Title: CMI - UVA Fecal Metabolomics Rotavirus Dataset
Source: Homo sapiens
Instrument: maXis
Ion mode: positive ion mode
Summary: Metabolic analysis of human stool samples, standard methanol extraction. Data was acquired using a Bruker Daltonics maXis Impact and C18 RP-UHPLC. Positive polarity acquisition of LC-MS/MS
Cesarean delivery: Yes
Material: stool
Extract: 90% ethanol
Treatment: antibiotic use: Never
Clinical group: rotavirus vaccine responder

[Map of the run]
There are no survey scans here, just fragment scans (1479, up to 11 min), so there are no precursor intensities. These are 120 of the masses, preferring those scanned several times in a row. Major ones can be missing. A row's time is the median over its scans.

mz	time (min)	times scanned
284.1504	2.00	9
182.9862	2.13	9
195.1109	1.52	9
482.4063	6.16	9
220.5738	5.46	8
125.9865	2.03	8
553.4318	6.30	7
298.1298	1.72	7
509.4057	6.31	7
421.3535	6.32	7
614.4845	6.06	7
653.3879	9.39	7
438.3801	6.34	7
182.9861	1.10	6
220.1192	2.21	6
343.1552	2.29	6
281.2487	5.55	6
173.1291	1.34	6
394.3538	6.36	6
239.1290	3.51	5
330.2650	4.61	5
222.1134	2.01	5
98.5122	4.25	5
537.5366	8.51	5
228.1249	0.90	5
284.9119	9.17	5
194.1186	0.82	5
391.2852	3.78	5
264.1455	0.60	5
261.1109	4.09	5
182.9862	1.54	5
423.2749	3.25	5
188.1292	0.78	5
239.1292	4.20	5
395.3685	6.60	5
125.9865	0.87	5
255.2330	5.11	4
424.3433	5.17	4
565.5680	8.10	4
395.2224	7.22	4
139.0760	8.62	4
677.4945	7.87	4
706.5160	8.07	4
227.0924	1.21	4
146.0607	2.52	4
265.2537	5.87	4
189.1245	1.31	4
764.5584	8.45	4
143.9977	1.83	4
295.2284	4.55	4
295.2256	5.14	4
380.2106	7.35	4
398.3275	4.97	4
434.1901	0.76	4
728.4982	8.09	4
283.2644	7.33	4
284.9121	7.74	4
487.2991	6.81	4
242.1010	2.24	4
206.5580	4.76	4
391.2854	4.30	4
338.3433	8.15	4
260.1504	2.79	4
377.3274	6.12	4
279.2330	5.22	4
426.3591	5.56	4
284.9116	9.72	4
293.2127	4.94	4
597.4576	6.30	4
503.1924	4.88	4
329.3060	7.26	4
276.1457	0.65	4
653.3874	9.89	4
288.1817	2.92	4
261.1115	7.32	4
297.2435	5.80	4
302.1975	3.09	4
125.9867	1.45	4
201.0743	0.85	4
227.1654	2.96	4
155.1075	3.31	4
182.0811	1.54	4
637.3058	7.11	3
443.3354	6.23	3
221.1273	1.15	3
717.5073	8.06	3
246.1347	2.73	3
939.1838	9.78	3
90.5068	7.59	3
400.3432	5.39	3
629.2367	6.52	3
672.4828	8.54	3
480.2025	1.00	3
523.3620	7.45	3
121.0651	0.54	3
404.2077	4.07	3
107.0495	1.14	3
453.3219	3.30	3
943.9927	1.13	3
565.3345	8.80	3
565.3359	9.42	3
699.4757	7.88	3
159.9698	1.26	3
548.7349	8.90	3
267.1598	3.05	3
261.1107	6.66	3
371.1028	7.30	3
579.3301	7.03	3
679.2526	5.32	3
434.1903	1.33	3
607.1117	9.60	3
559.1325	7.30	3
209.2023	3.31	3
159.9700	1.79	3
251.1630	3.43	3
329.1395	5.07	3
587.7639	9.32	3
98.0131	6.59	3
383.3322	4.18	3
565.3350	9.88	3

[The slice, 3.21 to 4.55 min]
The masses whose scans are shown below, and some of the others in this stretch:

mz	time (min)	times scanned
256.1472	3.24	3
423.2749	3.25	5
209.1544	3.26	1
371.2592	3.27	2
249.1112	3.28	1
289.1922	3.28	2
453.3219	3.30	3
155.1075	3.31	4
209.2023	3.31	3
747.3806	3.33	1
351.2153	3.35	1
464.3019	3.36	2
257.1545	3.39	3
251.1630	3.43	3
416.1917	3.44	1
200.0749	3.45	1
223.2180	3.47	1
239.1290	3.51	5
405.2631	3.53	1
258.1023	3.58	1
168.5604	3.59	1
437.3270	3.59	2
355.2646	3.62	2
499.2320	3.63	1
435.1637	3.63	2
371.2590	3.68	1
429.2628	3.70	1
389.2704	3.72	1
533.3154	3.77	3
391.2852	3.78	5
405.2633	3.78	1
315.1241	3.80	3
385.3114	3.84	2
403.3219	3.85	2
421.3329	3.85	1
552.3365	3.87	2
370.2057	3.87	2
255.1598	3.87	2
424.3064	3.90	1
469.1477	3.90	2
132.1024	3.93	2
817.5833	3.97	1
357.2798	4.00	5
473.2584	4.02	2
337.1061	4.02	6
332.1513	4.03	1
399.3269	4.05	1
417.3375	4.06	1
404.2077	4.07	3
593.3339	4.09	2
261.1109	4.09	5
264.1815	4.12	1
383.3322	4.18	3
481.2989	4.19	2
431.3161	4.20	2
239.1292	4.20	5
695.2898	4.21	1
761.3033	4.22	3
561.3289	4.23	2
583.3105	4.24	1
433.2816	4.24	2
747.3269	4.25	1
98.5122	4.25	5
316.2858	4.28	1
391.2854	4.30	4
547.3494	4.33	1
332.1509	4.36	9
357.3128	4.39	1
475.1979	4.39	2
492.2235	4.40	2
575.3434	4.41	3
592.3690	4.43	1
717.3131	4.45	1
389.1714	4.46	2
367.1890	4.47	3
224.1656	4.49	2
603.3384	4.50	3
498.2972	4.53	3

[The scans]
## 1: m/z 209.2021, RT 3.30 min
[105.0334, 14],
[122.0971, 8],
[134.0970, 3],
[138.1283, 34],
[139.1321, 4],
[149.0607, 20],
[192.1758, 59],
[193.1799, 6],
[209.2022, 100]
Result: The ion is C13H25N2+. Confidence 0.94.
Peak formulas, by exact mass:
m/z 209.2022 C13H25N2+ precursor
m/z 192.1758 C13H22N+ (NH3 lost)
m/z 138.1283 C9H16N+ (C4H9N lost)
m/z 122.0971 C8H12N+ (C5H13N lost)

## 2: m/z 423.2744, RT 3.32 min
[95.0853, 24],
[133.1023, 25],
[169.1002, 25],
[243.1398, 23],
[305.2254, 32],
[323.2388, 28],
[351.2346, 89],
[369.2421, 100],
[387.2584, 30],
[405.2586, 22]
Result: Ion formula probably C24H39O6+. This scan alone may not settle the call.

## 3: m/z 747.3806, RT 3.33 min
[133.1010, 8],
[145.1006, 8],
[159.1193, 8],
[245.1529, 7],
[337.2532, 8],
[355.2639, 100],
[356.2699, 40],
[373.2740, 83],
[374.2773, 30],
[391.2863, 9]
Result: The ion is C36H59O16+. Confidence 1.00. Class: Steroids and steroid derivatives.
Peak formulas, by exact mass:
m/z 391.2863 C24H39O4+
m/z 373.2740 C24H37O3+
m/z 355.2639 C24H35O2+
m/z 337.2532 C24H33O+
m/z 133.1010 C10H13+

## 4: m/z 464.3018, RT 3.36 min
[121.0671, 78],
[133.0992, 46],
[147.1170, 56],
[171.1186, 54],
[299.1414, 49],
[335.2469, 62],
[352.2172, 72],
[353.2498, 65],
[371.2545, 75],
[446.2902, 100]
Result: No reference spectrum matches. No confident formula. Precursor loses H2O to 446.2902. Low-mass fragments fit 147.1170 C11H15+.

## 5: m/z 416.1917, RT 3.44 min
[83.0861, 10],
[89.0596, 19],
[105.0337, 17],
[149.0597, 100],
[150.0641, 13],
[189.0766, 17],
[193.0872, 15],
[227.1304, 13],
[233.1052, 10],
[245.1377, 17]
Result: Likely formula C19H26O9 ([M+NH4]+, ion C19H30NO9+). Confidence 0.93. Class: Benzene and substituted derivatives.
Peak formulas, by exact mass:
m/z 227.1304 C15H17NO+•
m/z 193.0872 C11H13O3+
m/z 189.0766 C8H13O5+
m/z 149.0597 C9H9O2+
m/z 105.0337 C7H5O+
m/z 89.0596 C4H9O2+
m/z 83.0861 C6H11+
Structure candidates for C19H26O9 [M+NH4]+, most likely first:
0.21 O=C(CCC(=O)OCCOCCOC(=O)c1ccccc1)OCCOCCO (in silico)
0.79 something else

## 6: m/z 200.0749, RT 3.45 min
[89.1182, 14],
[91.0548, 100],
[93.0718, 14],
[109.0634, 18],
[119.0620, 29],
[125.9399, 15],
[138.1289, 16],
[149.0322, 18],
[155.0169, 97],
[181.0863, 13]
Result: The ion is C9H14NO2S+. Confidence 0.97. Class: Benzene and substituted derivatives.
Peak formulas, by exact mass:
m/z 155.0169 C7H7O2S+ (C2H7N lost)
m/z 91.0548 C7H7+

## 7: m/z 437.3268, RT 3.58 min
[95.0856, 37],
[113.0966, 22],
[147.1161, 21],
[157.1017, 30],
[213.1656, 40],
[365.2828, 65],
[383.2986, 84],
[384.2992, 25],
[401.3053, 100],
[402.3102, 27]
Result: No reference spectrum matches. No confident formula. Precursor loses 2 H2O to 401.3053. Low-mass fragments fit 157.1017 C12H13+, 113.0966 C7H13O+, 95.0856 C7H11+.

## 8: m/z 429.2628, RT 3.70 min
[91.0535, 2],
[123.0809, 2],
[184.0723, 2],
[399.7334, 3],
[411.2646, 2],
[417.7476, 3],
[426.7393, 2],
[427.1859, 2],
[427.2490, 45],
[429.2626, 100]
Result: Ion formula probably C24H38NaO5+.

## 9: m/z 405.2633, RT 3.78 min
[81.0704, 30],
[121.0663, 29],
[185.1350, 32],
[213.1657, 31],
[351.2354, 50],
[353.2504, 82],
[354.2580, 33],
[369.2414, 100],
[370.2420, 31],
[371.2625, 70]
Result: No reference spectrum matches. No confident formula. Precursor loses 2 H2O to 369.2414. Low-mass fragments fit 81.0704 C6H9+.

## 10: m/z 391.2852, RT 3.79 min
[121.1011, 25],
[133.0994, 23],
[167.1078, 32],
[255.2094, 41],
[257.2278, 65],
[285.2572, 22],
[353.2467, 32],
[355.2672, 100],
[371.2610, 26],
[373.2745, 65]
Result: The ion is C24H39O4+. This scan alone may not settle the call.

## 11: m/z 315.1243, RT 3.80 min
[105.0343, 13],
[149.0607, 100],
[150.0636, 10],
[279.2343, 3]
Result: [M+H]+ of C18H18O5; a weak lead is Diethylene glycol dibenzoate, O=C(OCCOCCOC(=O)c1ccccc1)c1ccccc1 or something close to it. This scan alone may not settle the call. Confidence 0.69.
Peak formulas, by exact mass:
m/z 149.0607 C9H9O2+
m/z 105.0343 C7H5O+
Structure candidates for C18H18O5 [M+H]+, most likely first:
0.47 Diethylene glycol dibenzoate, O=C(OCCOCCOC(=O)c1ccccc1)c1ccccc1
0.53 something else

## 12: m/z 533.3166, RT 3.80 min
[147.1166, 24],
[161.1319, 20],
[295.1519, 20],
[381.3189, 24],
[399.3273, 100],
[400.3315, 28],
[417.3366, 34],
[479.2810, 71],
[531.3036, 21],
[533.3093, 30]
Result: Ion formula probably C27H49O8S+. This scan alone may not settle the call.

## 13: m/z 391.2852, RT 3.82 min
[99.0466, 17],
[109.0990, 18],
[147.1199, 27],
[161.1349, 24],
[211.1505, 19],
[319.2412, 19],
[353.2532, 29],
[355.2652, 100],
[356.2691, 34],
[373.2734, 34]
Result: The ion is C24H39O4+.

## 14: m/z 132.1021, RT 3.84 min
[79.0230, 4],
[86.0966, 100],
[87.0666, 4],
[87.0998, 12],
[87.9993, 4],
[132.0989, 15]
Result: Likely formula C6H13NO2 ([M+H]+, ion C6H14NO2+). Confidence 0.93. Class: Carboxylic acids and derivatives. This scan alone may not settle the call.
Peak formulas, by exact mass:
m/z 86.0966 C5H12N+ (CH2O2 lost)
Structure candidates for C6H13NO2 [M+H]+, most likely first:
0.47 Leucine, CC(C)CC(N)C(=O)O
0.06 Isoleucine, CCC(C)C(N)C(=O)O
0.47 something else

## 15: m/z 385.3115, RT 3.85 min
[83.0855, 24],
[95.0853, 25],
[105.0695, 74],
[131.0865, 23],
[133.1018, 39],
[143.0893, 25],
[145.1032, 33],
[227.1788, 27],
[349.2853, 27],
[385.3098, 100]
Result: The ion is C26H41O2+.

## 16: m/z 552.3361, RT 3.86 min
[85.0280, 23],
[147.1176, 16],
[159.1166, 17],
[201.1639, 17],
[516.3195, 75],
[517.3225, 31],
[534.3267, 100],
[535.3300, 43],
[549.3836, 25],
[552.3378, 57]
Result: The ion is C30H50NO6S+. Confidence 0.91.
Peak formulas, by exact mass:
m/z 552.3378 C30H50NO6S+ precursor
m/z 534.3267 C30H48NO5S+ (H2O lost)
m/z 201.1639 C15H21+
m/z 159.1166 C12H15+
m/z 147.1176 C11H15+
m/z 85.0280 C4H5O2+

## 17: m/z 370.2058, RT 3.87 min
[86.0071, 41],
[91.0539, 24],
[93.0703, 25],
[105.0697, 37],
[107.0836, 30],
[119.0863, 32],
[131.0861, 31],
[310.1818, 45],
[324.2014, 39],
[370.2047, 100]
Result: Ion formula probably C19H32NO4S+.

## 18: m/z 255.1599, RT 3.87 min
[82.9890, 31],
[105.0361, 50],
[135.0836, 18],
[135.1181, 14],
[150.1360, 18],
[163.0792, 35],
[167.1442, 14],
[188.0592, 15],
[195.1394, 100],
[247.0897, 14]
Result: Ion formula probably C14H23O4+. Some main peaks are unassigned, so the spectrum may be mixed.

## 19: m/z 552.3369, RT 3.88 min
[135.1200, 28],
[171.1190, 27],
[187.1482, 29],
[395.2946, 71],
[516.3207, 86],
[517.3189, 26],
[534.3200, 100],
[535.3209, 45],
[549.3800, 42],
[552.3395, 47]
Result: Ion formula probably C30H50NO6S+. This scan alone may not settle the call.

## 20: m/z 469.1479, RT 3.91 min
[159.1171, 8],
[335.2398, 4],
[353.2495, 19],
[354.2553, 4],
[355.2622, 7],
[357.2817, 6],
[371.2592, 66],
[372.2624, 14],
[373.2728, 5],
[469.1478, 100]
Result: Ion formula probably C23H26NaO9+. This ion alone may not settle the call.

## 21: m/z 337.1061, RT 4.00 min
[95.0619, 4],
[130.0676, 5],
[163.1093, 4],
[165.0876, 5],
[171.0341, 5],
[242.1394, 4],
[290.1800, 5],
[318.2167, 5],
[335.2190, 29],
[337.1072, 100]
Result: Ion formula probably C18H18NaO5+. This ion alone may not settle the call.

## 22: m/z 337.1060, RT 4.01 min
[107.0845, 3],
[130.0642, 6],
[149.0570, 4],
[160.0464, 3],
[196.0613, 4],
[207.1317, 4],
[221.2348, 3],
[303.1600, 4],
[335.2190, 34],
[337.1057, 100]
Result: Ion formula probably C18H18NaO5+. This ion alone may not settle the call.

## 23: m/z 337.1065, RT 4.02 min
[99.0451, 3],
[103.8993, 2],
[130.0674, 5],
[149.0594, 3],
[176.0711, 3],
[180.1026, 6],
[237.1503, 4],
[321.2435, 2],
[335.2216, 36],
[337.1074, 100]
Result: Ion formula probably C18H18NaO5+. This ion alone may not settle the call.

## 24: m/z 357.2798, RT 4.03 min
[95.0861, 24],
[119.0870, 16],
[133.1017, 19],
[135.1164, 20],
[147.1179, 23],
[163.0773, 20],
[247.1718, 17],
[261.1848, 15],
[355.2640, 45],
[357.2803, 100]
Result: The ion is C24H37O2+.

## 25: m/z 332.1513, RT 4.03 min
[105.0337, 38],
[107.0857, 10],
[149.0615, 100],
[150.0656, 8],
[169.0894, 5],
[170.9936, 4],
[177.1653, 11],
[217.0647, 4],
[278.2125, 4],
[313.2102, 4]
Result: Ion formula probably C18H22NO5+. This scan alone may not settle the call. Some main peaks are unassigned, so the spectrum may be mixed.

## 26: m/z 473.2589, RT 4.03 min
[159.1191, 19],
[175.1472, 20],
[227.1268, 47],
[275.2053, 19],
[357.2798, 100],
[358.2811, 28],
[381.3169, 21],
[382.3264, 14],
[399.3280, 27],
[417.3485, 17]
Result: The ion is C24H41O7S+.

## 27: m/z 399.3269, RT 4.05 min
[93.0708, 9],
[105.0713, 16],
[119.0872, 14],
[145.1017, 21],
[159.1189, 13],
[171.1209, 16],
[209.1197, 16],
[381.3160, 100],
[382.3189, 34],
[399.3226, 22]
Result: The ion is C27H43O2+. Confidence 0.98. Class: Steroids and steroid derivatives.
Peak formulas, by exact mass:
m/z 399.3226 C27H43O2+ precursor
m/z 381.3160 C27H41O+ (H2O lost)
m/z 145.1017 C11H13+
m/z 93.0708 C7H9+

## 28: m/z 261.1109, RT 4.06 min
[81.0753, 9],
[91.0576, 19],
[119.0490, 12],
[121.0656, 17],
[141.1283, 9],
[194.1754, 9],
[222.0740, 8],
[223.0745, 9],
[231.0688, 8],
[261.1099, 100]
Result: Ion formula probably C13H18NaO4+.

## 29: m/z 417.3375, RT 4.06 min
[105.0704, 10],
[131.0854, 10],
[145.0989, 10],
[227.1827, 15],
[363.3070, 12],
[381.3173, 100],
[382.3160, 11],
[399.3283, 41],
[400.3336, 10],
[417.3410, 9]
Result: The ion is C27H45O3+. Confidence 1.00. Class: Steroids and steroid derivatives.
Peak formulas, by exact mass:
m/z 417.3410 C27H45O3+ precursor
m/z 399.3283 C27H43O2+ (H2O lost)
m/z 381.3173 C27H41O+ (2 H2O lost)
m/z 363.3070 C27H39+ (3 H2O lost)
m/z 131.0854 C10H11+
m/z 105.0704 C8H9+
Structure candidates, most likely first:
0.19 epoxy-7alpha-hydroxycholesterol, CC(CCC1OC1(C)C)C1CCC2C3C(O)C=C4CC(O)CCC4(C)C3CCC12C as [M+H]+
0.18 Calcitriol, C=C1C(=CC=C2CCCC3(C)C2CCC3C(C)CCCC(C)(C)O)CC(O)CC1O as [M+H]+
0.10 Secalciferol, C=C1CCC(O)CC1=CC=C1CCCC2(C)C1CCC2C(C)CCC(O)C(C)(C)O as [M+H]+
0.05 5beta-Bufol, CC(CCCC(C)(O)CO)C1CCC2C3C(O)CC4CC(O)CCC4(C)C3CC(O)C12C as [M+H-2H2O]+
0.48 something else

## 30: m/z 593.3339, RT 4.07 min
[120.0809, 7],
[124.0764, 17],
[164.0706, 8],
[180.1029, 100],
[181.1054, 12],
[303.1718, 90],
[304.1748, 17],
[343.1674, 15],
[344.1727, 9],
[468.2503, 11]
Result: Likely Urobilinogen, CCC1=C(C)C(Cc2[nH]c(Cc3[nH]c(CC4NC(=O)C(C)=C4CC)c(C)c3CCC(=O)O)c(CCC(=O)O)c2C)NC1=O (C33H44N4O6, [M+H]+). Confidence 0.70. Class: Tetrapyrroles and derivatives.
Peak formulas, by exact mass:
m/z 468.2503 C26H34N3O5+
m/z 343.1674 C19H23N2O4+
m/z 303.1718 C17H23N2O3+
m/z 180.1029 C10H14NO2+
m/z 164.0706 C9H10NO2+
m/z 124.0764 C7H10NO+
m/z 120.0809 C8H10N+
Structure candidates for C33H44N4O6 [M+H]+, most likely first:
0.70 Urobilinogen, CCC1=C(C)C(Cc2[nH]c(Cc3[nH]c(CC4NC(=O)C(C)=C4CC)c(C)c3CCC(=O)O)c(CCC(=O)O)c2C)NC1=O
0.06 CCC1=C(C)C(Cc2[nH]c(Cc3[nH]c(CC4NC(=O)C(CC)=C4C)c(C)c3CCC(=O)O)c(CCC(=O)O)c2C)NC1=O
0.24 something else

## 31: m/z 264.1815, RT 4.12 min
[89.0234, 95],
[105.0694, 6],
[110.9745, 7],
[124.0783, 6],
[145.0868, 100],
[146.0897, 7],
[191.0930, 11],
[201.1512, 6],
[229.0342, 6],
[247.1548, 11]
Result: The ion is C12H26NO5+. Confidence 0.91.
Peak formulas, by exact mass:
m/z 247.1548 C12H23O5+ (NH3 lost)
m/z 191.0930 C8H15O5+ (C4H11N lost)
m/z 145.0868 C7H13O3+
m/z 105.0694 C8H9+
m/z 89.0234 C3H5O3+

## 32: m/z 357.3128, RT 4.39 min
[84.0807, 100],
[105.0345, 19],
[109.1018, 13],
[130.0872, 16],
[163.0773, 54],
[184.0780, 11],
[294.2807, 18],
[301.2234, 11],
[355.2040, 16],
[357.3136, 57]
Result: Ion formula probably C20H41N2O3+. Confidence 0.85.
Peak formulas, by exact mass:
m/z 357.3136 C20H41N2O3+ precursor
m/z 294.2807 C19H36NO+ (CH5NO2 lost)
m/z 130.0872 C6H12NO2+
m/z 109.1018 C8H13+
m/z 105.0345 C7H5O+
m/z 84.0807 C5H10N+
Structure candidates for C20H40N2O3 [M+H]+, most likely first:
0.35 N6-myristoyl lysine, CCCCCCCCCCCCCC(=O)NCCCCC(N)C(=O)O
0.07 Lys-C14:0, CCCCCCCCCCCCCC(=O)NC(CCCCN)C(=O)O
0.58 something else

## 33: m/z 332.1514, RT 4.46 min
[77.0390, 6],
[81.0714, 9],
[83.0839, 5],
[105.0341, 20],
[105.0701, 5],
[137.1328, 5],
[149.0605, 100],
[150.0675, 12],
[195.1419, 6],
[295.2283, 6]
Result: The ion is C18H22NO5+. This scan alone may not settle the call. Confidence 0.95.
Peak formulas, by exact mass:
m/z 150.0675 C9H10O2+•
m/z 149.0605 C9H9O2+
m/z 137.1328 C10H17+
m/z 105.0701 C8H9+
m/z 105.0341 C7H5O+
m/z 77.0390 C6H5+

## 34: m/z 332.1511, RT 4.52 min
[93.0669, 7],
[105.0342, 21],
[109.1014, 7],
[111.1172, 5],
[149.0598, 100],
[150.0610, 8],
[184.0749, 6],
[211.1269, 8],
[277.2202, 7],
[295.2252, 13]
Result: Ion formula probably C18H22NO5+. Confidence 0.55.
Peak formulas, by exact mass:
m/z 149.0598 C9H9O2+
m/z 111.1172 C8H15+
m/z 109.1014 C8H13+
m/z 105.0342 C7H5O+

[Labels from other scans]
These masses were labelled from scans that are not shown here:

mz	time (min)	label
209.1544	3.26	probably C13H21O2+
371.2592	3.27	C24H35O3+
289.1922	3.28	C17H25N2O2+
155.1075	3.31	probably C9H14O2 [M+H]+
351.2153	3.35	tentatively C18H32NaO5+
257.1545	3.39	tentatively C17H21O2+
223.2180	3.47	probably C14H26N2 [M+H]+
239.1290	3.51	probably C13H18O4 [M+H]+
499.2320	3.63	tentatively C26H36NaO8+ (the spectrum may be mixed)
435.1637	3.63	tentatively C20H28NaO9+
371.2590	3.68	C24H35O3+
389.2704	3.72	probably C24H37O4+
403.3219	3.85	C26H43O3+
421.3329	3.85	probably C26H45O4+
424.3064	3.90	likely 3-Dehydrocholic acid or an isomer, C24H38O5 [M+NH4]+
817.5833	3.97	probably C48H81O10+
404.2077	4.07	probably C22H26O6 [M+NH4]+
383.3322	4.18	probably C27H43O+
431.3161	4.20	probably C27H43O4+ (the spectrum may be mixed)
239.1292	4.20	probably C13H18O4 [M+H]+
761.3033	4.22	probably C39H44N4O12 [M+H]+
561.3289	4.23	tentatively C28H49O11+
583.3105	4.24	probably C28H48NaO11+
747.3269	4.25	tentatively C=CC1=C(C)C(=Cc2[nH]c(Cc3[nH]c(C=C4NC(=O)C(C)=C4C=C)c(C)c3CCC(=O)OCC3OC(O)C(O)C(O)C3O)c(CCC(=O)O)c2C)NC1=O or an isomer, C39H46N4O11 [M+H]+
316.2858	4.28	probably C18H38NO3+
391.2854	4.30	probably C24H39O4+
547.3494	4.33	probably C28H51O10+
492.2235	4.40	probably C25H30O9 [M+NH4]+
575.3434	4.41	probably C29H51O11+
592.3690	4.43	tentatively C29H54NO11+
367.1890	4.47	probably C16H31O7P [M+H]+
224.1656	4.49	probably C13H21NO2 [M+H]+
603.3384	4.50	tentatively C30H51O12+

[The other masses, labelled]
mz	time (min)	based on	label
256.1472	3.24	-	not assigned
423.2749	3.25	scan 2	tentatively C24H39O6+
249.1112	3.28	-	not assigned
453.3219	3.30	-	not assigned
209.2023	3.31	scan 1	C13H25N2+
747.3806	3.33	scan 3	C36H59O16+
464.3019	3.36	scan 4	not assigned
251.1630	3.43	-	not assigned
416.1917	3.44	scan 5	probably C19H26O9 [M+NH4]+
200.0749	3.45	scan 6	C9H14NO2S+
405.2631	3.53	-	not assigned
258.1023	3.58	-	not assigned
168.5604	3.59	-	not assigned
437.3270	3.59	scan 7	not assigned
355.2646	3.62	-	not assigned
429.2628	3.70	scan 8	tentatively C24H38NaO5+
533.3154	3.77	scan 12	tentatively C27H49O8S+
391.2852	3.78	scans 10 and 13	probably C24H39O4+
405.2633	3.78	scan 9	not assigned
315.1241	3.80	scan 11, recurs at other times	tentatively Diethylene glycol dibenzoate or an isomer, C18H18O5 [M+H]+, usually a lab contaminant (perhaps background, or a peak's tail)
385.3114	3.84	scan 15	probably C26H41O2+
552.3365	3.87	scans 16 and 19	C30H50NO6S+
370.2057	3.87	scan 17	tentatively C19H32NO4S+
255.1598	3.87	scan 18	tentatively C14H23O4+ (the spectrum may be mixed)
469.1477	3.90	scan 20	tentatively C23H26NaO9+
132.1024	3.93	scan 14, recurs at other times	probably C6H13NO2 [M+H]+ (perhaps background, or a peak's tail)
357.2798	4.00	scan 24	probably C24H37O2+
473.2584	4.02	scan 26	probably C24H41O7S+
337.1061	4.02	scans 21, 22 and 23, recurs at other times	tentatively C18H18NaO5+ (perhaps background, or a peak's tail)
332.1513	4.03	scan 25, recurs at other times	tentatively C18H22NO5+ (the spectrum may be mixed) (perhaps background, or a peak's tail)
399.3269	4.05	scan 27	C27H43O2+
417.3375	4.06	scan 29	C27H45O3+
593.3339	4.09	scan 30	likely Urobilinogen, C33H44N4O6 [M+H]+
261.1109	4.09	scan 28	tentatively C13H18NaO4+
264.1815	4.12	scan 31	C12H26NO5+
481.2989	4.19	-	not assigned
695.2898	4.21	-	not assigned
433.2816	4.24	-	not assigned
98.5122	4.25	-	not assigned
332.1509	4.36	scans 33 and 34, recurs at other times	probably C18H22NO5+ (perhaps background, or a peak's tail)
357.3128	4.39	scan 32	tentatively C20H41N2O3+
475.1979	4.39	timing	probably [M+H]+ of the molecule that gives 492.2235 (C25H30O9)
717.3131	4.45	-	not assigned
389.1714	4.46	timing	probably [M+Na]+ of the molecule that gives 367.1890 (C16H31O7P)
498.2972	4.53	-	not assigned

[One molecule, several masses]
- At 4.40 min, 2 masses probably come from one molecule, C25H30O9: 492.2235 [M+NH4]+ and 475.1979 [M+H]+.
- At 4.47 min, 2 masses probably come from one molecule, C16H31O7P: 367.1890 [M+H]+ and 389.1714 [M+Na]+.